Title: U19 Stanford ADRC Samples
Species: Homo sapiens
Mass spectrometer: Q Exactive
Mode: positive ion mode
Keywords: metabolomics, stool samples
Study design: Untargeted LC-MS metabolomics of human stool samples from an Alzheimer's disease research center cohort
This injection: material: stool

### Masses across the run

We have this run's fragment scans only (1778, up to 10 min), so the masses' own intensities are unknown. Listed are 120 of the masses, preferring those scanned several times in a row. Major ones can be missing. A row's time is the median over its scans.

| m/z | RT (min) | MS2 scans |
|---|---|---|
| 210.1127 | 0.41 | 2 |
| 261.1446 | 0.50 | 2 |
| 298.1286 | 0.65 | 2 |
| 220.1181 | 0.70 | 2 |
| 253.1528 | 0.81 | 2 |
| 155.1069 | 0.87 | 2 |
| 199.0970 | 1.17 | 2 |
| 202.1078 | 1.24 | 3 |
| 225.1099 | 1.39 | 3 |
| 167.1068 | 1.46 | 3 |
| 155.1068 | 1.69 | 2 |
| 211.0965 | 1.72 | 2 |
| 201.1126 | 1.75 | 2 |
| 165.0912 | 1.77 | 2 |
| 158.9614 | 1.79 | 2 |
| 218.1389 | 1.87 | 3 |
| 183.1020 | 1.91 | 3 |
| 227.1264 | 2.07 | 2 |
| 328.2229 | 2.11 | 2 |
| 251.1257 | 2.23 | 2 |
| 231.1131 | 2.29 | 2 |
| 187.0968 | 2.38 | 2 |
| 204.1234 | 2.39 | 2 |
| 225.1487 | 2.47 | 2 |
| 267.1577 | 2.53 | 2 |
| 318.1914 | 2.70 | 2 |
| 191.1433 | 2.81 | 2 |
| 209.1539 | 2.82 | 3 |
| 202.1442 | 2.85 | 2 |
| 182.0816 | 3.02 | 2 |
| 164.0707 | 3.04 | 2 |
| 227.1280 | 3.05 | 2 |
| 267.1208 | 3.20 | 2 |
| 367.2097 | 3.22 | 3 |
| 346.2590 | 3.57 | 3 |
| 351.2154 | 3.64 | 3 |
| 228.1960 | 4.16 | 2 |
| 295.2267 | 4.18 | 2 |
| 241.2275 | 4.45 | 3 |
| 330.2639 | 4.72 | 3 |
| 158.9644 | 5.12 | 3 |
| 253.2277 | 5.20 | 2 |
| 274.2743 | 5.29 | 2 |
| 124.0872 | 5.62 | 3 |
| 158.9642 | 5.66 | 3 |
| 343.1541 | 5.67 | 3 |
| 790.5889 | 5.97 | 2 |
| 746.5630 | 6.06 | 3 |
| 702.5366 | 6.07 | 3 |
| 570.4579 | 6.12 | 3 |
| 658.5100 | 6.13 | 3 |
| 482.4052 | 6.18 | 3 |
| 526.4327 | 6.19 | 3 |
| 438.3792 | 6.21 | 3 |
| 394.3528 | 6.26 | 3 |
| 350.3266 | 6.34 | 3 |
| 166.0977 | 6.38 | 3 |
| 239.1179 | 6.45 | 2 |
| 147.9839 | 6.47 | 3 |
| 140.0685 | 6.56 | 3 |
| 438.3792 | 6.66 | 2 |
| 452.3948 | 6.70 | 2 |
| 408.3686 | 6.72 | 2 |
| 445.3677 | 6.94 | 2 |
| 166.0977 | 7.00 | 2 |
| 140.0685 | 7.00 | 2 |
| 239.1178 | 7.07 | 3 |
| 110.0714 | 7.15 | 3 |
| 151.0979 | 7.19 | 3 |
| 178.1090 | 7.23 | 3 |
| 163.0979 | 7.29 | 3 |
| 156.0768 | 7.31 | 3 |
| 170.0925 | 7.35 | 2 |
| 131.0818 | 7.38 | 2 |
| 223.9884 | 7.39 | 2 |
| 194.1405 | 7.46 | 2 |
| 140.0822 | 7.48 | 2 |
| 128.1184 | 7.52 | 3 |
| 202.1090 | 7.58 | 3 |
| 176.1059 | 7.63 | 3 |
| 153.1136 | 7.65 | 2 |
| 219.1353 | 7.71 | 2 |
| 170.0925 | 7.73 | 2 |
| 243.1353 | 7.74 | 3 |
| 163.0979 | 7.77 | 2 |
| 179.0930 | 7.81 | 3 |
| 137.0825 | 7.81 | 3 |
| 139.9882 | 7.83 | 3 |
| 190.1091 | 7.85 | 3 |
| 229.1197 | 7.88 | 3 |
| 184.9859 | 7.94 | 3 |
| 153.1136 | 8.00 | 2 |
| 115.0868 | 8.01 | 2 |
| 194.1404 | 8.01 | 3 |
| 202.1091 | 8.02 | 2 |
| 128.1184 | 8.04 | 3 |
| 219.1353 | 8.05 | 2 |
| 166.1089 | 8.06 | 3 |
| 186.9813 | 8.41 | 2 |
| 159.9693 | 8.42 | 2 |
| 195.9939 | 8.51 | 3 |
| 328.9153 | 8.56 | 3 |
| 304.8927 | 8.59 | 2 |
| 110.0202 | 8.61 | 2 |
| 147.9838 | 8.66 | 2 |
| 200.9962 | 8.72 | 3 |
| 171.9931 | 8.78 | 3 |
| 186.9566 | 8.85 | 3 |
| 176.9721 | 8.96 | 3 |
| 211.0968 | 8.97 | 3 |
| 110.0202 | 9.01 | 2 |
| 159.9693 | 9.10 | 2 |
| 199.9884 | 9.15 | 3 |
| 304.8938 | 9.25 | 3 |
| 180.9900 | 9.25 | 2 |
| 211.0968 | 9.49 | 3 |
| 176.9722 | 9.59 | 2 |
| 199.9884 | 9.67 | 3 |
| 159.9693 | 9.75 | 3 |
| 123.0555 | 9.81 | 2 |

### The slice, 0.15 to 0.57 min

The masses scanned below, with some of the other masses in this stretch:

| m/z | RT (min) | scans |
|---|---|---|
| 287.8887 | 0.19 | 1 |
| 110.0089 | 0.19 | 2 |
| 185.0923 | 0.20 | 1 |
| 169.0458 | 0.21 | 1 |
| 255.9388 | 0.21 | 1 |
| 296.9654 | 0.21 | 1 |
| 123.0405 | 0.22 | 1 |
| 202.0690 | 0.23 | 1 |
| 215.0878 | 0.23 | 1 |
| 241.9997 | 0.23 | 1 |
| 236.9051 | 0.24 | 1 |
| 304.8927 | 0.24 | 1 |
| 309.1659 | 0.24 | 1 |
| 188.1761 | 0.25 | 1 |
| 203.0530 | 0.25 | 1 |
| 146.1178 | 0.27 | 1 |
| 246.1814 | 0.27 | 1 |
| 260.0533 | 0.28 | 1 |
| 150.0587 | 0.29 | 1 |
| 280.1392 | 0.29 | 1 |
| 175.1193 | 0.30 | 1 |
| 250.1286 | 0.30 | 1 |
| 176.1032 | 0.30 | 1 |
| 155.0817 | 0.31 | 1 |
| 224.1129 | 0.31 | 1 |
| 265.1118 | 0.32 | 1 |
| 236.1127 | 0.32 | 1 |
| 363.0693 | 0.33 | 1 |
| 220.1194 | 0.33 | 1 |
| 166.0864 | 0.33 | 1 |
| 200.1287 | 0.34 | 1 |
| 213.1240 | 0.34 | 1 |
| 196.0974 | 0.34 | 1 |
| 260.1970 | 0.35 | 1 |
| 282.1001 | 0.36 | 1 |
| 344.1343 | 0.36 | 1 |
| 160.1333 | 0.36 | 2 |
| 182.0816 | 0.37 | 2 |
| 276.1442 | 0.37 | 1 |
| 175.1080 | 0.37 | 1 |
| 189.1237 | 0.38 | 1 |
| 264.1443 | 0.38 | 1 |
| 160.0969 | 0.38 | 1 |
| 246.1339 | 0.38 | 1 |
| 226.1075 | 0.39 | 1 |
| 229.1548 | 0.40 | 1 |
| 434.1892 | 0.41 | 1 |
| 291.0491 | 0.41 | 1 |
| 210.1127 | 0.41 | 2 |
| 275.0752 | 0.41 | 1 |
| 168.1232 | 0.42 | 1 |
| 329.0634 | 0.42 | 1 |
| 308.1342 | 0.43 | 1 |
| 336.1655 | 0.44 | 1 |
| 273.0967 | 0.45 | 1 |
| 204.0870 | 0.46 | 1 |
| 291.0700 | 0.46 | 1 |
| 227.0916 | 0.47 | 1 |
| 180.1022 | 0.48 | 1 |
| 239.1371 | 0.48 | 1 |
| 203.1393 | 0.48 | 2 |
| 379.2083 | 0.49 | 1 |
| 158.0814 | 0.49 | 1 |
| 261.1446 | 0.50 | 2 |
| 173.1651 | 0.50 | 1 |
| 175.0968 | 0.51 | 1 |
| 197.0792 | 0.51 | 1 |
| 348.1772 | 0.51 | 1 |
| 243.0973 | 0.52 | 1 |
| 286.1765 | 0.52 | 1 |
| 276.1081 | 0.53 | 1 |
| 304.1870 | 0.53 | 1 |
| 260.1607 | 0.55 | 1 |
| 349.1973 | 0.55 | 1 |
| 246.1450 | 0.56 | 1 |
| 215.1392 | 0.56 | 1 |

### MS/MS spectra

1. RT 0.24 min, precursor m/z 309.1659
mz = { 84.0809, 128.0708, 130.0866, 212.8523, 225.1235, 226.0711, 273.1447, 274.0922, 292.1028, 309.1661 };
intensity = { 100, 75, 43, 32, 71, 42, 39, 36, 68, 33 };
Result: Likely formula C12H24N2O7 ([M+H]+, ion C12H25N2O7+).
Chance of each structure for C12H24N2O7 [M+H]+:
  fructosyl-lysine, NC(CCCCNCC(=O)C(O)C(O)C(O)CO)C(=O)O (0.36)
  NC(CCCCNCC1(O)OCC(O)C(O)C1O)C(=O)O (0.08)
  NCCCCC(NCC(=O)C(O)C(O)C(O)CO)C(=O)O (0.05)
  e-Fructoselysine, NC(CCCCNCC1(O)OC(CO)C(O)C1O)C(=O)O (0.05)
  NCCCCC(NCC1(O)OC(CO)C(O)C1O)C(=O)O (0.04)
  not listed (0.42)
Peak formulas, by exact mass:
  84.0809: C5H10N+
  128.0708: C6H10NO2+ (C6H15NO5 lost)
  130.0866: C6H12NO2+ (C6H13NO5 lost)
  225.1235: C11H17N2O3+
  273.1447: C12H21N2O5+ (2 H2O lost)
  309.1661: C12H25N2O7+ precursor

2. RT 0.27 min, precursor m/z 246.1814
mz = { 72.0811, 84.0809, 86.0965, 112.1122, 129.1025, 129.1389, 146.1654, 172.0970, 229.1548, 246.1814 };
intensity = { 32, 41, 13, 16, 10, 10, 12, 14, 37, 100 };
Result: Likely formula C11H23N3O3 ([M+H]+, ion C11H24N3O3+). Likely class: Carboxylic acids and derivatives.
Chance of each structure for C11H23N3O3 [M+H]+:
  N8-succinylspermidine, NCCCNCCCCNC(=O)CCC(=O)O (0.45)
  not listed (0.55)
Peak formulas, by exact mass:
  72.0811: C4H10N+ (C7H14N2O3 lost)
  84.0809: C5H10N+ (C6H14N2O3 lost)
  86.0965: C5H12N+ (C6H12N2O3 lost)
  112.1122: C7H14N+ (C4H10N2O3 lost)
  129.1025: C6H13N2O+ (C5H11NO2 lost)
  129.1389: C7H17N2+ (C4H7NO3 lost)
  146.1654: C7H20N3+ (C4H4O3 lost)
  172.0970: C8H14NO3+ (C3H10N2 lost)
  229.1548: C11H21N2O3+ (NH3 lost)
  246.1814: C11H24N3O3+ precursor

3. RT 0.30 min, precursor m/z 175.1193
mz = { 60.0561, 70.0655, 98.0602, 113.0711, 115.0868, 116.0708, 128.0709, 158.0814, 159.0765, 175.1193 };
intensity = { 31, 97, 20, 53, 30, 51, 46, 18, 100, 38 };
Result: [M+H]+ of C6H14N4O2, probably Arginine, NC(N)=NCCCC(N)C(=O)O. Likely class: Carboxylic acids and derivatives.
Chance of each structure for C6H14N4O2 [M+H]+:
  Arginine, NC(N)=NCCCC(N)C(=O)O (0.88)
  not listed (0.12)
Peak formulas, by exact mass:
  70.0655: C4H8N+ (C2H7N3O2 lost)
  98.0602: C5H8NO+ (CH7N3O lost)
  113.0711: C5H9N2O+ (CH6N2O lost)
  115.0868: C5H11N2O+ (CH4N2O lost)
  116.0708: C5H10NO2+ (piece *CCCC(N)C(=O)O)
  175.1193: C6H15N4O2+ precursor

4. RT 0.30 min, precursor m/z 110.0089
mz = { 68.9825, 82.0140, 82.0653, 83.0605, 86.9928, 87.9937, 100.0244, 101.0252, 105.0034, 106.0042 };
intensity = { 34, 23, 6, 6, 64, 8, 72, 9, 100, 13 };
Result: Probably not a sample metabolite as such: magnesium adduct ion, MgC3H4NO2+.

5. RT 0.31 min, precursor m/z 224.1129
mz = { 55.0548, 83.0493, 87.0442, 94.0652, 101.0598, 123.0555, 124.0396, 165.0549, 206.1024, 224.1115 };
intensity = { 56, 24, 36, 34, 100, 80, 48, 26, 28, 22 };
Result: Ion formula C8H18NO6+; adduct and structure open.
Peak formulas, by exact mass:
  55.0548: C4H7+ (C4H11NO6 lost)
  83.0493: C5H7O+
  87.0442: C4H7O2+ (C4H11NO4 lost)
  94.0652: C6H8N+
  101.0598: C5H9O2+ (C3H9NO4 lost)
  124.0396: C6H6NO2+
  206.1024: C8H16NO5+ (H2O lost)
  224.1115: C8H18NO6+ precursor

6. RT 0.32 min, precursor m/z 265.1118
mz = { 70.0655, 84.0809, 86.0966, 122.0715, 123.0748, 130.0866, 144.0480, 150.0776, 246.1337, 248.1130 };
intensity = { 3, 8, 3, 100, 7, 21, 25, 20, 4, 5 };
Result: Ion formula C12H17N4OS+; adduct and structure open. Likely class: Diazines.
Peak formulas, by exact mass:
  84.0809: C5H10N+ (C7H7N3OS lost)
  122.0715: C6H8N3+ (C6H9NOS lost)
  144.0480: C6H10NOS+ (C6H7N3 lost)

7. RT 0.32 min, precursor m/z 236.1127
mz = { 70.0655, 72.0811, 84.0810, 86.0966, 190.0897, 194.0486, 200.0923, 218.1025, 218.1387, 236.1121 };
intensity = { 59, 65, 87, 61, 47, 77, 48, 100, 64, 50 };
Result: Ion formula probably C9H18NO6+.
Peak formulas, by exact mass:
  70.0655: C4H8N+ (C5H10O6 lost)
  72.0811: C4H10N+ (C5H8O6 lost)
  84.0810: C5H10N+ (C4H8O6 lost)
  86.0966: C5H12N+ (C4H6O6 lost)
  200.0923: C9H14NO4+ (2 H2O lost)
  218.1025: C9H16NO5+ (H2O lost)
  236.1121: C9H18NO6+ precursor

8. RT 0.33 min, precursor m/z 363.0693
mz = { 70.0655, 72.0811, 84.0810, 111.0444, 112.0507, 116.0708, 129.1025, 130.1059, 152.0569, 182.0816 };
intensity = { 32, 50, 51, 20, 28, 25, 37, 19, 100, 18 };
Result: Small ions: 129.1025 C6H13N2O+, 116.0708 C5H10NO2+, 112.0507 C4H6N3O+, 111.0444 C6H7O2+, 84.0810 C5H10N+, 72.0811 C4H10N+, 70.0655 C4H8N+. Often a marker: 84.0810 (lysine or pipecolate immonium), 70.0655 (proline immonium); isomers are possible.

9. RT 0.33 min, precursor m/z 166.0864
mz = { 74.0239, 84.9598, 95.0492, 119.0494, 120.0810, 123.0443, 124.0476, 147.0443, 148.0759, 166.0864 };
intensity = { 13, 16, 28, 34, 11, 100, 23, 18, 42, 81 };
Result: Likely formula C9H11NO2 ([M+H]+, ion C9H12NO2+).
Peak formulas, by exact mass:
  74.0239: C2H4NO2+ (C7H8 lost)
  95.0492: C6H7O+ (C3H5NO lost)
  119.0494: C8H7O+ (CH5NO lost)
  120.0810: C8H10N+ (CH2O2 lost)
  123.0443: C7H7O2+ (C2H5N lost)
  148.0759: C9H10NO+ (H2O lost)
  166.0864: C9H12NO2+ precursor

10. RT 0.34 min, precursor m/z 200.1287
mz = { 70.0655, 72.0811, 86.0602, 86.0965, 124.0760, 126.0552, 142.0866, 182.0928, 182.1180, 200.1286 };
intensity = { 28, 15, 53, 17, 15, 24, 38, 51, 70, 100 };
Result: Ion formula C10H18NO3+; adduct and structure open.
Peak formulas, by exact mass:
  70.0655: C4H8N+ (C6H10O3 lost)
  72.0811: C4H10N+ (C6H8O3 lost)
  86.0602: C4H8NO+ (C6H10O2 lost)
  86.0965: C5H12N+ (C5H6O3 lost)
  124.0760: C7H10NO+ (C3H8O2 lost)
  126.0552: C6H8NO2+ (C4H10O lost)
  142.0866: C7H12NO2+ (C3H6O lost)
  182.1180: C10H16NO2+ (H2O lost)
  200.1286: C10H18NO3+ precursor

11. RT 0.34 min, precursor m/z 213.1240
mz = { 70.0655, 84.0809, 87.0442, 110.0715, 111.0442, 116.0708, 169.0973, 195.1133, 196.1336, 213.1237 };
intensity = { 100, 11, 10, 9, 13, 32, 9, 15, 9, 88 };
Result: [M+H]+ of C10H16N2O3; a weak lead is Pro-Pro, O=C(O)C1CCCN1C(=O)C1CCCN1 or something close to it. Likely class: Carboxylic acids and derivatives.
Peak formulas, by exact mass:
  70.0655: C4H8N+ (C6H9NO3 lost)
  84.0809: C5H10N+ (C5H7NO3 lost)
  87.0442: C4H7O2+ (C6H10N2O lost)
  111.0442: C6H7O2+ (C4H10N2O lost)
  116.0708: C5H10NO2+ (C5H7NO lost)
  169.0973: C8H13N2O2+ (C2H4O lost)
  195.1133: C10H15N2O2+ (H2O lost)
  213.1237: C10H17N2O3+ precursor

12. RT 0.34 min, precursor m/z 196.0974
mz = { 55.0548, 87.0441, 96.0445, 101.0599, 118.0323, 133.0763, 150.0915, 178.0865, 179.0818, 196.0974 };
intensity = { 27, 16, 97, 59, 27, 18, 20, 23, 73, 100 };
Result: Appears at about the same time as scan 11, and together they fit one molecule, C10H16N2O3, as [M+H]+ there and [M+H-NH3]+ here. That would make the ion C10H14NO3+.
Peak formulas, by exact mass:
  55.0548: C4H7+ (C6H7NO3 lost)
  87.0441: C4H7O2+ (C6H7NO lost)
  96.0445: C5H6NO+ (C5H8O2 lost)
  101.0599: C5H9O2+ (C5H5NO lost)
  150.0915: C9H12NO+ (CH2O2 lost)
  178.0865: C10H12NO2+ (H2O lost)
  196.0974: C10H14NO3+ precursor

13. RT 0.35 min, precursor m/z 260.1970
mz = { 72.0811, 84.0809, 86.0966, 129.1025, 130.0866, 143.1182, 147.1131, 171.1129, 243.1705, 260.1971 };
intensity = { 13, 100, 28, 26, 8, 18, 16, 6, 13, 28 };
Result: Likely formula C12H25N3O3 ([M+H]+, ion C12H26N3O3+). Likely class: Carboxylic acids and derivatives.
Chance of each structure for C12H25N3O3 [M+H]+:
  isoleucyl-lysine, CCC(C)C(N)C(=O)NC(CCCCN)C(=O)O (0.17)
  leucyllysine, CC(C)CC(N)C(=O)NC(CCCCN)C(=O)O (0.10)
  H-Lys-Leu-OH, CC(C)CC(NC(=O)C(N)CCCCN)C(=O)O (0.04)
  Lysyl-Isoleucine, CCC(C)C(NC(=O)C(N)CCCCN)C(=O)O (0.04)
  not listed (0.65)
Peak formulas, by exact mass:
  72.0811: C4H10N+ (C8H16N2O3 lost)
  84.0809: C5H10N+ (C7H16N2O3 lost)
  86.0966: C5H12N+ (C7H14N2O3 lost)
  129.1025: C6H13N2O+ (C6H13NO2 lost)
  130.0866: C6H12NO2+ (C6H14N2O lost)
  143.1182: C7H15N2O+ (C5H11NO2 lost)
  147.1131: C6H15N2O2+ (C6H11NO lost)
  171.1129: C8H15N2O2+ (C4H11NO lost)
  243.1705: C12H23N2O3+ (NH3 lost)
  260.1971: C12H26N3O3+ precursor

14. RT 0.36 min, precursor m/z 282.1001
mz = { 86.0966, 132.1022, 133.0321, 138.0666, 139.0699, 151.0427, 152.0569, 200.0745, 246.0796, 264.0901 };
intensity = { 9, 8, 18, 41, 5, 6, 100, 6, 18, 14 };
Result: Ion formula probably C10H20NO6S+. This scan alone may not settle the call. Some main peaks are unassigned, so the spectrum may be mixed.

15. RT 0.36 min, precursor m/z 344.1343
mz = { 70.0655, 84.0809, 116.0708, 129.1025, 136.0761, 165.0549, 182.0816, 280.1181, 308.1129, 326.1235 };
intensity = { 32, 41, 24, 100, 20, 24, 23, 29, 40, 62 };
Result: Ion formula C15H22NO8+; adduct and structure open. Likely class: Carboxylic acids and derivatives.
Peak formulas, by exact mass:
  70.0655: C4H8N+
  84.0809: C5H10N+
  116.0708: C5H10NO2+
  136.0761: C8H10NO+
  165.0549: C9H9O3+ (C6H13NO5 lost)
  182.0816: C9H12NO3+ (C6H10O5 lost)
  280.1181: C14H18NO5+ (CH2O2 + H2O lost)
  308.1129: C15H18NO6+ (2 H2O lost)
  326.1235: C15H20NO7+ (H2O lost)

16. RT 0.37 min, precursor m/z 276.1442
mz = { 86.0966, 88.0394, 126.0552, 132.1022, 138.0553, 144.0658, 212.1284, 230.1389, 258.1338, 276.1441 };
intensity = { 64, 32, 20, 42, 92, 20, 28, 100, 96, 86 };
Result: Ion formula C12H22NO6+; adduct and structure open. Likely class: Carboxylic acids and derivatives.
Chance of each structure for C12H23NO7 [M+H-H2O]+:
  CC(C)CC(NC(C=O)C(O)C(O)C(O)CO)C(=O)O (0.25)
  CC(C)CC(NCC(=O)C(O)C(O)C(O)CO)C(=O)O (0.06)
  not listed (0.69)
Peak formulas, by exact mass:
  86.0966: C5H12N+ (C7H10O6 lost)
  88.0394: C3H6NO2+ (C9H16O4 lost)
  126.0552: C6H8NO2+ (C6H14O4 lost)
  132.1022: C6H14NO2+ (C6H8O4 lost)
  138.0553: C7H8NO2+
  144.0658: C6H10NO3+ (C6H12O3 lost)
  212.1284: C11H18NO3+ (CH2O2 + H2O lost)
  230.1389: C11H20NO4+ (CH2O2 lost)
  258.1338: C12H20NO5+ (H2O lost)
  276.1441: C12H22NO6+ precursor

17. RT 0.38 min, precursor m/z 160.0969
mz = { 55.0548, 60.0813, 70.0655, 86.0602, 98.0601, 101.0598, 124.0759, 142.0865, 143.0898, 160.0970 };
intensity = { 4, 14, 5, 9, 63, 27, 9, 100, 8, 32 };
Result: Ion formula C7H14NO3+; adduct and structure open. Likely class: Pyrrolidines.
Peak formulas, by exact mass:
  55.0548: C4H7+ (C3H7NO3 lost)
  60.0813: C3H10N+ (C4H4O3 lost)
  70.0655: C4H8N+ (C3H6O3 lost)
  86.0602: C4H8NO+ (C3H6O2 lost)
  98.0601: C5H8NO+ (C2H6O2 lost)
  101.0598: C5H9O2+ (C2H5NO lost)
  124.0759: C7H10NO+ (2 H2O lost)
  142.0865: C7H12NO2+ (H2O lost)
  160.0970: C7H14NO3+ precursor

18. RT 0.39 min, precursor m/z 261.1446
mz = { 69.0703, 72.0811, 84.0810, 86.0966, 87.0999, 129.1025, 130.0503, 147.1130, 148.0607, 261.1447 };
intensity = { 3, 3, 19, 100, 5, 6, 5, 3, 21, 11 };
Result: Level 2: Leu-Glu | C11H20N2O5 | [M+H]+ | CC(C)CC(N)C(=O)NC(CCC(=O)O)C(=O)O Stereochemistry is not determined. Compound class: Carboxylic acids and derivatives.
Peak formulas, by exact mass:
  69.0703: C5H9+ (C6H12N2O5 lost)
  72.0811: C4H10N+ (C7H11NO5 lost)
  84.0810: C5H10N+ (C6H11NO5 lost)
  86.0966: C5H12N+ (C6H9NO5 lost)
  129.1025: C6H13N2O+ (C5H8O4 lost)
  130.0503: C5H8NO3+ (C6H13NO2 lost)
  147.1130: C6H15N2O2+ (C5H6O3 lost)
  148.0607: C5H10NO4+ (C6H11NO lost)
  261.1447: C11H21N2O5+ precursor

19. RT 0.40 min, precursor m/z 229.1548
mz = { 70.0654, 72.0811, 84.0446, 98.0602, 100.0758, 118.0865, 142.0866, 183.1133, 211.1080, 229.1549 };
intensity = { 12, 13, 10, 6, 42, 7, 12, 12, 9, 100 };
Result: Ion formula C11H21N2O3+; adduct and structure open.
Peak formulas, by exact mass:
  70.0654: C4H8N+ (C7H13NO3 lost)
  72.0811: C4H10N+ (C7H11NO3 lost)
  84.0446: C4H6NO+ (C7H15NO2 lost)
  98.0602: C5H8NO+ (C6H13NO2 lost)
  100.0758: C5H10NO+ (C6H11NO2 lost)
  118.0865: C5H12NO2+ (C6H9NO lost)
  142.0866: C7H12NO2+ (C4H9NO lost)
  183.1133: C9H15N2O2+ (C2H6O lost)
  229.1549: C11H21N2O3+ precursor

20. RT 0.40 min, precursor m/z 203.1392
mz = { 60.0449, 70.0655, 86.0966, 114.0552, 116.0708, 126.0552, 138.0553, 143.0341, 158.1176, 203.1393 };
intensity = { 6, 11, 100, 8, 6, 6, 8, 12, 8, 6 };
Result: Likely formula C9H18N2O3 ([M+H]+, ion C9H19N2O3+). Likely class: Carboxylic acids and derivatives.
Chance of each structure for C9H18N2O3 [M+H]+:
  Leu-ala, CC(C)CC(N)C(=O)NC(C)C(=O)O (0.21)
  H-ile-ala-oh, CCC(C)C(N)C(=O)NC(C)C(=O)O (0.06)
  not listed (0.73)
Peak formulas, by exact mass:
  60.0449: C2H6NO+ (C7H13NO2 lost)
  70.0655: C4H8N+ (C5H11NO3 lost)
  86.0966: C5H12N+ (C4H7NO3 lost)
  114.0552: C5H8NO2+ (C4H11NO lost)
  116.0708: C5H10NO2+ (C4H9NO lost)
  126.0552: C6H8NO2+
  158.1176: C8H16NO2+ (CH3NO lost)
  203.1393: C9H19N2O3+ precursor

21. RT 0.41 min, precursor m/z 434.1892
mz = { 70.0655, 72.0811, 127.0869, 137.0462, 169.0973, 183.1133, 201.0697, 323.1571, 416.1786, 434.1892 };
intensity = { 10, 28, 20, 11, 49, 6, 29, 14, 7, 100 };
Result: Likely formula C17H31N5O4S2 ([M+H]+, ion C17H32N5O4S2+). Likely class: Carboxylic acids and derivatives.
Peak formulas, by exact mass:
  70.0655: C4H8N+
  72.0811: C4H10N+
  127.0869: C6H11N2O+
  169.0973: C8H13N2O2+
  183.1133: C9H15N2O2+
  323.1571: C12H27N4O2S2+ (C5H5NO2 lost)
  416.1786: C17H30N5O3S2+ (H2O lost)
  434.1892: C17H32N5O4S2+ precursor

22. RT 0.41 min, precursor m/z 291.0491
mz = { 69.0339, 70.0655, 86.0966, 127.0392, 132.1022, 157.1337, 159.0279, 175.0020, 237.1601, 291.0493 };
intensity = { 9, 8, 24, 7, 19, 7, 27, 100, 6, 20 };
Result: [M+K]+ of C10H12N4O4; a weak lead is Deoxyinosine, O=c1[nH]cnc2c1ncn2C1CC(O)C(CO)O1 or something close to it. This ion alone may not settle the call.
Peak formulas, by exact mass:
  69.0339: C4H5O+
  70.0655: C4H8N+
  291.0493: C10H12KN4O4+ precursor

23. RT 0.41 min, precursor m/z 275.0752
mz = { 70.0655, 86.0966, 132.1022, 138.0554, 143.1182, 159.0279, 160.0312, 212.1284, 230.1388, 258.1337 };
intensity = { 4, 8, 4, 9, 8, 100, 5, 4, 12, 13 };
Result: Elutes with scan 22, and the two masses fit one molecule, C10H12N4O4, as [M+K]+ there and [M+Na]+ here. [M+Na]+ of C10H12N4O4, probably Deoxyinosine, O=c1[nH]cnc2c1ncn2C1CC(O)C(CO)O1. Likely class: Purine nucleosides.
Chance of each structure for C10H12N4O4 [M+Na]+:
  Deoxyinosine, O=c1[nH]cnc2c1ncn2C1CC(O)C(CO)O1 (0.70)
  not listed (0.30)
Peak formulas, by exact mass:
  138.0554: C7H8NO2+ (C3H4N3NaO2 lost)
  159.0279: C5H4N4NaO+ (C5H8O3 lost)

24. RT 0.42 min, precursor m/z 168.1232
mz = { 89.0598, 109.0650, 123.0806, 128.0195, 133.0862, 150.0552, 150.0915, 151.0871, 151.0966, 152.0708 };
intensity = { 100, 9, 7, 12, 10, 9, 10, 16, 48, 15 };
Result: Tentatively Triethylene glycol, OCCOCCOCCO (C6H14O4, [M+NH4]+).
Chance of each structure for C6H14O4 [M+NH4]+:
  Triethylene glycol, OCCOCCOCCO (0.70)
  not listed (0.30)
Peak formulas, by exact mass:
  89.0598: C4H9O2+
  133.0862: C6H13O3+ (H2O + NH3 lost)
  151.0966: C6H15O4+ (NH3 lost)

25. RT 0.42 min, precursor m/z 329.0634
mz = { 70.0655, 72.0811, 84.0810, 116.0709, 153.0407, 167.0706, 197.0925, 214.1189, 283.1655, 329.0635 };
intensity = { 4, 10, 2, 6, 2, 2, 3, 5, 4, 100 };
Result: Small ions: 167.0706 C9H11O3+, 116.0709 C5H10NO2+, 84.0810 C5H10N+, 72.0811 C4H10N+, 70.0655 C4H8N+. Often a marker: 84.0810 (lysine or pipecolate immonium), 70.0655 (proline immonium); isomers are possible.

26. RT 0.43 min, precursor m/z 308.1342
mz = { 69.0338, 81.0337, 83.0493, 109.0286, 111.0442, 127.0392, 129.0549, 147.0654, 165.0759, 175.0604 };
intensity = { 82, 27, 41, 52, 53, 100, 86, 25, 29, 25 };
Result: Likely formula C12H18O8 ([M+NH4]+, ion C12H22NO8+).
Peak formulas, by exact mass:
  69.0338: C4H5O+
  81.0337: C5H5O+
  83.0493: C5H7O+
  109.0286: C6H5O2+
  111.0442: C6H7O2+ (C6H15NO6 lost)
  127.0392: C6H7O3+ (C6H15NO5 lost)
  129.0549: C6H9O3+ (C6H13NO5 lost)
  147.0654: C6H11O4+ (C6H11NO4 lost)
  165.0759: C6H13O5+ (C6H9NO3 lost)
  175.0604: C7H11O5+ (C5H11NO3 lost)

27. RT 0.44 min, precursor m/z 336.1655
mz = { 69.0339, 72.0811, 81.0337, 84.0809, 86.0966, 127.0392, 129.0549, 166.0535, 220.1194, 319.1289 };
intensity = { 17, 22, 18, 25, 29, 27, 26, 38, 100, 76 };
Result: Ion formula probably C14H26NO8+. This scan alone may not settle the call.

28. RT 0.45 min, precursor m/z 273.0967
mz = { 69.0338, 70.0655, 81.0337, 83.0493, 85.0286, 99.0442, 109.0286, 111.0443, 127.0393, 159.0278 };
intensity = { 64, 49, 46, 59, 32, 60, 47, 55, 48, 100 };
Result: Appears at about the same time as scan 26, and together they fit one molecule, C12H18O8, as [M+NH4]+ there and [M+H-H2O]+ here. Going by this scan only: Precursor loses C6H10O4 to 127.0393, C6H10O5 to 111.0443. Small ions: 127.0393 C6H7O3+, 111.0443 C6H7O2+, 109.0286 C6H5O2+, 99.0442 C5H7O2+, 85.0286 C4H5O2+, 83.0493 C5H7O+, 81.0337 C5H5O+, 70.0655 C4H8N+, 69.0338 C4H5O+. Often a marker: 70.0655 (proline immonium); isomers are possible.

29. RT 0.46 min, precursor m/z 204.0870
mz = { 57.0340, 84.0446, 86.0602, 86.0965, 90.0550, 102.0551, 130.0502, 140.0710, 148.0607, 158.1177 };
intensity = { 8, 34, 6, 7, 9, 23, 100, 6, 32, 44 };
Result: [M+H]+ of C8H13NO5; a weak lead is 2-(propanoylamino)pentanedioic acid, CCC(=O)NC(CCC(=O)O)C(=O)O or something close to it. Likely class: Carboxylic acids and derivatives.
Chance of each structure for C8H13NO5 [M+H]+:
  2-(propanoylamino)pentanedioic acid, CCC(=O)NC(CCC(=O)O)C(=O)O (0.42)
  not listed (0.58)
Peak formulas, by exact mass:
  57.0340: C3H5O+ (C5H9NO4 lost)
  84.0446: C4H6NO+ (C4H8O4 lost)
  86.0602: C4H8NO+ (C4H6O4 lost)
  86.0965: C5H12N+ (C3H2O5 lost)
  90.0550: C3H8NO2+ (C5H6O3 lost)
  102.0551: C4H8NO2+ (C4H6O3 lost)
  130.0502: C5H8NO3+ (C3H6O2 lost)
  140.0710: C7H10NO2+ (CH2O2 + H2O lost)
  148.0607: C5H10NO4+ (C3H4O lost)

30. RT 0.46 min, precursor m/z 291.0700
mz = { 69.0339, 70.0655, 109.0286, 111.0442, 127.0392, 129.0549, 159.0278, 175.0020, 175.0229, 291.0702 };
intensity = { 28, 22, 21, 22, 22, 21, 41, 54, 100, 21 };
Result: Ion formula probably C10H12N4NaO5+.
Peak formulas, by exact mass:
  69.0339: C4H5O+
  70.0655: C4H8N+
  109.0286: C6H5O2+ (C4H7N4NaO3 lost)
  111.0442: C6H7O2+ (C4H5N4NaO3 lost)
  127.0392: C6H7O3+ (C4H5N4NaO2 lost)
  129.0549: C6H9O3+ (C4H3N4NaO2 lost)
  159.0278: C5H4N4NaO+ (C5H8O4 lost)
  175.0229: C5H4N4NaO2+ (C5H8O3 lost)
  291.0702: C10H12N4NaO5+ precursor

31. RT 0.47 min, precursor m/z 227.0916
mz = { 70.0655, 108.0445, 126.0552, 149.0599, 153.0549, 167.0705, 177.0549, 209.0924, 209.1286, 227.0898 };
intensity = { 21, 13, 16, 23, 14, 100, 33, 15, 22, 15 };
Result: Precursor loses C2H4O2 to 167.0705. Small ions: 153.0549 C8H9O3+, 108.0445 C6H6NO+, 70.0655 C4H8N+. Often a marker: 70.0655 (proline immonium); isomers are possible.

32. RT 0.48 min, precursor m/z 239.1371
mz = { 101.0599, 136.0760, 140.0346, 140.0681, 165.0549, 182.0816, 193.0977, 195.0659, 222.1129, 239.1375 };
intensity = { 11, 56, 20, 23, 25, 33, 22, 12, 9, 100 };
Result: Ion formula probably C10H20N2NaO3+. Likely class: Carboxylic acids and derivatives.
Peak formulas, by exact mass:
  101.0599: C5H9O2+ (C5H11N2NaO lost)
  136.0760: C8H10NO+
  140.0681: C5H11NNaO2+ (C5H9NO lost)
  239.1375: C10H20N2NaO3+ precursor

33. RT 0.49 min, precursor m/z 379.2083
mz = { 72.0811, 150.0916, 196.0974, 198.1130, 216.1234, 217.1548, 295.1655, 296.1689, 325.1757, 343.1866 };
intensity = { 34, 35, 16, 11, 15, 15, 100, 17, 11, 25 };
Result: Likely formula C16H30N2O8 ([M+H]+, ion C16H31N2O8+). Likely class: Carboxylic acids and derivatives.
Chance of each structure for C16H30N2O8 [M+H]+:
  CC(C)C(NC(=O)C(NCC(=O)C(O)C(O)C(O)CO)C(C)C)C(=O)O (in silico) (0.12)
  CC(C)C(NC(=O)C(NCC1(O)OC(CO)C(O)C1O)C(C)C)C(=O)O (in silico) (0.04)
  not listed (0.84)
Peak formulas, by exact mass:
  72.0811: C4H10N+
  150.0916: C9H12NO+
  196.0974: C10H14NO3+
  198.1130: C10H16NO3+ (C6H15NO5 lost)
  216.1234: C10H18NO4+ (C6H13NO4 lost)
  217.1548: C10H21N2O3+ (C6H10O5 lost)
  295.1655: C15H23N2O4+
  325.1757: C16H25N2O5+ (3 H2O lost)
  343.1866: C16H27N2O6+ (2 H2O lost)

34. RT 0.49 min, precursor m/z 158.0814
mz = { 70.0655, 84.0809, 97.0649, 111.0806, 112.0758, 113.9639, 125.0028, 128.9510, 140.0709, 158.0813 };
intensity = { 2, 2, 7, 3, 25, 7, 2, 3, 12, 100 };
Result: Likely formula C7H11NO3 ([M+H]+, ion C7H12NO3+).
Peak formulas, by exact mass:
  70.0655: C4H8N+ (C3H4O3 lost)
  84.0809: C5H10N+ (C2H2O3 lost)
  97.0649: C6H9O+ (CH3NO2 lost)
  112.0758: C6H10NO+ (CH2O2 lost)
  140.0709: C7H10NO2+ (H2O lost)
  158.0813: C7H12NO3+ precursor

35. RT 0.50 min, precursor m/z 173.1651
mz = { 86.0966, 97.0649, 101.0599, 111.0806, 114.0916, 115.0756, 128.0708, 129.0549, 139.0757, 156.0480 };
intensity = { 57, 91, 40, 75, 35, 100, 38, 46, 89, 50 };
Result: Likely formula C9H20N2O ([M+H]+, ion C9H21N2O+). Some main peaks are unassigned, so the spectrum may be mixed.

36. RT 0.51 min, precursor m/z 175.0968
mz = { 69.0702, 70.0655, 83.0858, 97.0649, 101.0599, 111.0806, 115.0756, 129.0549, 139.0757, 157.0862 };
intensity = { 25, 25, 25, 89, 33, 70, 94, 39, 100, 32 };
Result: Level 4: C8H14O4 | [M+H]+.
Peak formulas, by exact mass:
  69.0702: C5H9+ (C3H6O4 lost)
  83.0858: C6H11+ (C2H4O4 lost)
  97.0649: C6H9O+ (C2H6O3 lost)
  101.0599: C5H9O2+ (C3H6O2 lost)
  111.0806: C7H11O+ (CH2O2 + H2O lost)
  115.0756: C6H11O2+ (C2H4O2 lost)
  129.0549: C6H9O3+ (C2H6O lost)
  139.0757: C8H11O2+ (2 H2O lost)
  157.0862: C8H13O3+ (H2O lost)

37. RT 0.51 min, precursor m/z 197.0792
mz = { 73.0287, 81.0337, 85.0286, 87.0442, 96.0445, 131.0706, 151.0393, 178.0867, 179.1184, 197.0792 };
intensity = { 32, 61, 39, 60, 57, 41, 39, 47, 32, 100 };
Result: Comes out with scan 36, and the two masses fit one molecule, C8H14O4, as [M+H]+ there and [M+Na]+ here. From this scan alone: Small ions: 131.0706 C6H11O3+, 87.0442 C4H7O2+, 85.0286 C4H5O2+, 81.0337 C5H5O+, 73.0287 C3H5O2+.

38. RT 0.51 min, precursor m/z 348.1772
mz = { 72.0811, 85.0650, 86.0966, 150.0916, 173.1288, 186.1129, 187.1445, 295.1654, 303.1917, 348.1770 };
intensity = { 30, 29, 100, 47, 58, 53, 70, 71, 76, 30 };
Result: Likely formula C14H25N3O7 ([M+H]+, ion C14H26N3O7+). Likely class: Polypeptides.
Peak formulas, by exact mass:
  72.0811: C4H10N+
  85.0650: C5H9O+
  86.0966: C5H12N+
  150.0916: C9H12NO+ (C5H14N2O6 lost)
  173.1288: C8H17N2O2+ (C6H9NO5 lost)
  186.1129: C9H16NO3+ (C5H10N2O4 lost)
  187.1445: C9H19N2O2+ (C5H7NO5 lost)
  348.1770: C14H26N3O7+ precursor

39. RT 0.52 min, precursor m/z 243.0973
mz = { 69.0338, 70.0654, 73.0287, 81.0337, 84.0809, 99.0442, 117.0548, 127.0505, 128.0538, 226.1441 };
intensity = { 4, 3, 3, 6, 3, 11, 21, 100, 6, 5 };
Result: Level 2: Thymidine | C10H14N2O5 | [M+H]+ | Cc1cn(C2CC(O)C(CO)O2)c(=O)[nH]c1=O. Compound class: Nucleosides, nucleotides, and analogues > Pyrimidine nucleosides.
Peak formulas, by exact mass:
  69.0338: C4H5O+ (C6H10N2O4 lost)
  73.0287: C3H5O2+ (C7H10N2O3 lost)
  81.0337: C5H5O+ (C5H10N2O4 lost)
  99.0442: C5H7O2+ (C5H8N2O3 lost)
  117.0548: C5H9O3+ (piece *C1CC(O)C(CO)O1)
  127.0505: C5H7N2O2+ (piece *n1cc(C)c(=O)[nH]c1=O)

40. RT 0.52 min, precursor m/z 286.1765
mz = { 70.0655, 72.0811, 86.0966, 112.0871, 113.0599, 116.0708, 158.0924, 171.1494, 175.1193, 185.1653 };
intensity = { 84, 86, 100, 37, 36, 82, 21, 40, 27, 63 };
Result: Likely formula C13H23N3O4 ([M+H]+, ion C13H24N3O4+). Likely class: Carboxylic acids and derivatives.
Chance of each structure for C13H23N3O4 [M+H]+:
  CC(C)CC(N)C(=O)NCC(=O)N1CCCC1C(=O)O (0.19)
  Gly-Leu-Pro, CC(C)CC(NC(=O)CN)C(=O)N1CCCC1C(=O)O (0.15)
  Ala-Val-Pro, CC(N)C(=O)NC(C(=O)N1CCCC1C(=O)O)C(C)C (0.05)
  Ile-Gly-Pro, CCC(C)C(N)C(=O)NCC(=O)N1CCCC1C(=O)O (0.05)
  Gly-Ile-Pro, CCC(C)C(NC(=O)CN)C(=O)N1CCCC1C(=O)O (0.05)
  not listed (0.51)
Peak formulas, by exact mass:
  70.0655: C4H8N+
  72.0811: C4H10N+
  86.0966: C5H12N+
  112.0871: C5H10N3+ (C8H14O4 lost)
  113.0599: C6H9O2+ (C7H15N3O2 lost)
  116.0708: C5H10NO2+ (C8H14N2O2 lost)
  158.0924: C6H12N3O2+ (C7H12O2 lost)
  171.1494: C9H19N2O+ (C4H5NO3 lost)
  185.1653: C10H21N2O+ (C3H3NO3 lost)

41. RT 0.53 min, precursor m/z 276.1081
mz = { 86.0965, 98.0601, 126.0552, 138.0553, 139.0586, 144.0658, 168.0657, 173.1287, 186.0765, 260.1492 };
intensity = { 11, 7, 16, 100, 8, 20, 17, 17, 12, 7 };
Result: [M+H-H2O]+ of C11H19NO8, probably N-Acetylmuramic Acid, CC(=O)NC1C(O)OC(CO)C(O)C1OC(C)C(=O)O. Likely class: Organooxygen compounds.
Chance of each structure:
  N-Acetylmuramic Acid, CC(=O)NC1C(O)OC(CO)C(O)C1OC(C)C(=O)O as [M+H-H2O]+ (0.74)
  CC(O)=NC1C2OCC(O2)C(O)C1OC(C)C(=O)O as [M+H]+ (0.13)
  not listed (0.13)
Peak formulas, by exact mass:
  86.0965: C5H12N+ (C6H6O7 lost)
  98.0601: C5H8NO+ (C6H10O6 lost)
  126.0552: C6H8NO2+ (C5H10O5 lost)
  138.0553: C7H8NO2+ (C4H10O5 lost)
  144.0658: C6H10NO3+ (C5H8O4 lost)
  168.0657: C8H10NO3+ (C3H8O4 lost)
  186.0765: C8H12NO4+ (C3H6O3 lost)

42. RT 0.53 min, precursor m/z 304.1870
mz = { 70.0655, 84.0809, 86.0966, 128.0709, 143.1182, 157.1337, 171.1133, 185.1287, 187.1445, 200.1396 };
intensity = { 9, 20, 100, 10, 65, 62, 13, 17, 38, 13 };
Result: Likely formula C13H25N3O5 ([M+H]+, ion C13H26N3O5+). Likely class: Polypeptides.
Chance of each structure for C13H25N3O5 [M+H]+:
  Ile-Ala-Thr, CCC(C)C(N)C(=O)NC(C)C(=O)NC(C(=O)O)C(C)O (0.23)
  Leu-Ala-Thr, CC(C)CC(N)C(=O)NC(C)C(=O)NC(C(=O)O)C(C)O (0.06)
  not listed (0.71)
Peak formulas, by exact mass:
  70.0655: C4H8N+
  84.0809: C5H10N+
  86.0966: C5H12N+
  128.0709: C6H10NO2+ (C7H16N2O3 lost)
  143.1182: C7H15N2O+ (C6H11NO4 lost)
  157.1337: C8H17N2O+ (C5H9NO4 lost)
  171.1133: C8H15N2O2+ (C5H11NO3 lost)
  185.1287: C9H17N2O2+ (C4H9NO3 lost)
  187.1445: C9H19N2O2+ (C4H7NO3 lost)
  200.1396: C9H18N3O2+ (C4H8O3 lost)

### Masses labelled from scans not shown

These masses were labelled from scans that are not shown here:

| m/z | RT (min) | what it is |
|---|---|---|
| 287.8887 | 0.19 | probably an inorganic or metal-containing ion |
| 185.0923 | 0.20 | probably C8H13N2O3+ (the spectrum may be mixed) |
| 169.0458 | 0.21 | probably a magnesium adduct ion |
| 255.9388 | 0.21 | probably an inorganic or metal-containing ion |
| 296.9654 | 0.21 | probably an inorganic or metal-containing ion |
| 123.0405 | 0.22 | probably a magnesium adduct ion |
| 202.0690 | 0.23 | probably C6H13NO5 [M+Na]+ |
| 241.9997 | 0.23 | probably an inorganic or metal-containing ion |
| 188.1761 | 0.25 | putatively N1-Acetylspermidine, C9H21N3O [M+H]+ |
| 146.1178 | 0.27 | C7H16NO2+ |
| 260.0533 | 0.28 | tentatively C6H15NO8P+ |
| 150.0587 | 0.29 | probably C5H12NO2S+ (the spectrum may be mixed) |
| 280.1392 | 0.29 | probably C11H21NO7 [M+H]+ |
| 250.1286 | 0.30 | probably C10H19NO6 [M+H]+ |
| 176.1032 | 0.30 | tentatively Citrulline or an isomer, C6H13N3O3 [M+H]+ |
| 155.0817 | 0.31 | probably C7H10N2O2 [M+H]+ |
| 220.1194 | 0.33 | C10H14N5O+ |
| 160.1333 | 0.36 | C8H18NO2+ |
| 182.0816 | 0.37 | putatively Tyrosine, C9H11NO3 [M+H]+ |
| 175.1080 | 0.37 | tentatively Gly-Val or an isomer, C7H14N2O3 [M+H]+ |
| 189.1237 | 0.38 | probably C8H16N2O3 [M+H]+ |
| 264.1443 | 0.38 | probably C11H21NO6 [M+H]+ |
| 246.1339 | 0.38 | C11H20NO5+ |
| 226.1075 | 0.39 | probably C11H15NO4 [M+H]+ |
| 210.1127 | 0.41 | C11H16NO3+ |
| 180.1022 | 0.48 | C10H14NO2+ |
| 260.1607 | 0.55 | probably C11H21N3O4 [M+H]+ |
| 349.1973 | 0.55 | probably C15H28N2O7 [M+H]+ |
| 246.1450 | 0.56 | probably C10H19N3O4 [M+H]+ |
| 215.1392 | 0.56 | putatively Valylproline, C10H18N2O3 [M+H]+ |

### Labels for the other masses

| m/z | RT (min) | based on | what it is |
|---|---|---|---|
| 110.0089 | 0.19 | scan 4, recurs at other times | probably a magnesium adduct ion (perhaps background, or a peak's tail) |
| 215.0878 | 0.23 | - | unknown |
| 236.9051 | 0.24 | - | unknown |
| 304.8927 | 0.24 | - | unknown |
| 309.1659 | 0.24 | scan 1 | probably C12H24N2O7 [M+H]+ |
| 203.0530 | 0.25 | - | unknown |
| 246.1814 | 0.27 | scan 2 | probably C11H23N3O3 [M+H]+ |
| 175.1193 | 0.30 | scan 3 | likely Arginine, C6H14N4O2 [M+H]+ |
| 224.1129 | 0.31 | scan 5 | C8H18NO6+ |
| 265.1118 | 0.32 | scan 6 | C12H17N4OS+ |
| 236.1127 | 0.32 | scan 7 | tentatively C9H18NO6+ |
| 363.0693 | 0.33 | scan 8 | unknown |
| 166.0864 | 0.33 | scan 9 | probably C9H11NO2 [M+H]+ |
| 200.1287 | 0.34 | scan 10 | C10H18NO3+ |
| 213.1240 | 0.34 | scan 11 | tentatively Pro-Pro or an isomer, C10H16N2O3 [M+H]+ |
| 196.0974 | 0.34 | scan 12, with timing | probably [M+H-NH3]+ of the molecule that gives 213.1240 (tentatively Pro-Pro or an isomer) |
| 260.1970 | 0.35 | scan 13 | probably C12H25N3O3 [M+H]+ |
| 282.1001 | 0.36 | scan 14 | tentatively C10H20NO6S+ (the spectrum may be mixed) |
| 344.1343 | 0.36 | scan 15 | C15H22NO8+ |
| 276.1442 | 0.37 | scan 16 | C12H22NO6+ |
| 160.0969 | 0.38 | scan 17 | C7H14NO3+ |
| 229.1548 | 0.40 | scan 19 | C11H21N2O3+ |
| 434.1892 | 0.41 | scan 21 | probably C17H31N5O4S2 [M+H]+ |
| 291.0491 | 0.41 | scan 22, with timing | probably [M+K]+ of the molecule that gives 275.0752 (likely Deoxyinosine) |
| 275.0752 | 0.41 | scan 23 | likely Deoxyinosine, C10H12N4O4 [M+Na]+ |
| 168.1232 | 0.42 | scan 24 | tentatively Triethylene glycol, C6H14O4 [M+NH4]+, usually a lab contaminant |
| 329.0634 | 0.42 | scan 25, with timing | probably [M+K]+ of the molecule that gives 308.1342 (C12H18O8) |
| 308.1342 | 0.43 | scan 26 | probably C12H18O8 [M+NH4]+ |
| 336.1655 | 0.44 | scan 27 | tentatively C14H26NO8+ |
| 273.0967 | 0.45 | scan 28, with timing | probably [M+H-H2O]+ of the molecule that gives 308.1342 (C12H18O8) |
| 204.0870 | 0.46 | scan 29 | tentatively 2-(propanoylamino)pentanedioic acid or an isomer, C8H13NO5 [M+H]+ |
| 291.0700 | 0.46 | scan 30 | tentatively C10H12N4NaO5+ |
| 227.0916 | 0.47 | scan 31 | unknown |
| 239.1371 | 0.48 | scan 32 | tentatively C10H20N2NaO3+ |
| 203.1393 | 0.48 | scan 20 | probably C9H18N2O3 [M+H]+ |
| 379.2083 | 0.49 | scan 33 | probably C16H30N2O8 [M+H]+ |
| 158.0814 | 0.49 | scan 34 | probably C7H11NO3 [M+H]+ |
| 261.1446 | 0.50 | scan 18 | putatively Leu-Glu or an isomer, C11H20N2O5 [M+H]+ |
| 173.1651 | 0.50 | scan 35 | probably C9H20N2O [M+H]+ (the spectrum may be mixed) |
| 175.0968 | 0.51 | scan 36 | probably C8H14O4 [M+H]+ |
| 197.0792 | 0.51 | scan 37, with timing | probably [M+Na]+ of the molecule that gives 175.0968 (C8H14O4) |
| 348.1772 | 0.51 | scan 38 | probably C14H25N3O7 [M+H]+ |
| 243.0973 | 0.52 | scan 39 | putatively Thymidine, C10H14N2O5 [M+H]+ |
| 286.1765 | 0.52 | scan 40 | probably C13H23N3O4 [M+H]+ |
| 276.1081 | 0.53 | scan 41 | likely N-Acetylmuramic Acid, C11H19NO8 [M+H-H2O]+ |
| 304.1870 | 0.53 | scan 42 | probably C13H25N3O5 [M+H]+ |

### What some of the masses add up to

- At 0.34 min, 2 masses probably come from one molecule, tentatively Pro-Pro or an isomer (C10H16N2O3): 213.1240 [M+H]+ and 196.0974 [M+H-NH3]+.
- At 0.41 min, 2 masses probably come from one molecule, likely Deoxyinosine (C10H12N4O4): 275.0752 [M+Na]+ and 291.0491 [M+K]+.
- At 0.43 min, 3 masses probably come from one molecule, C12H18O8: 308.1342 [M+NH4]+, 329.0634 [M+K]+ and 273.0967 [M+H-H2O]+.
- At 0.51 min, 2 masses probably come from one molecule, C8H14O4: 175.0968 [M+H]+ and 197.0792 [M+Na]+.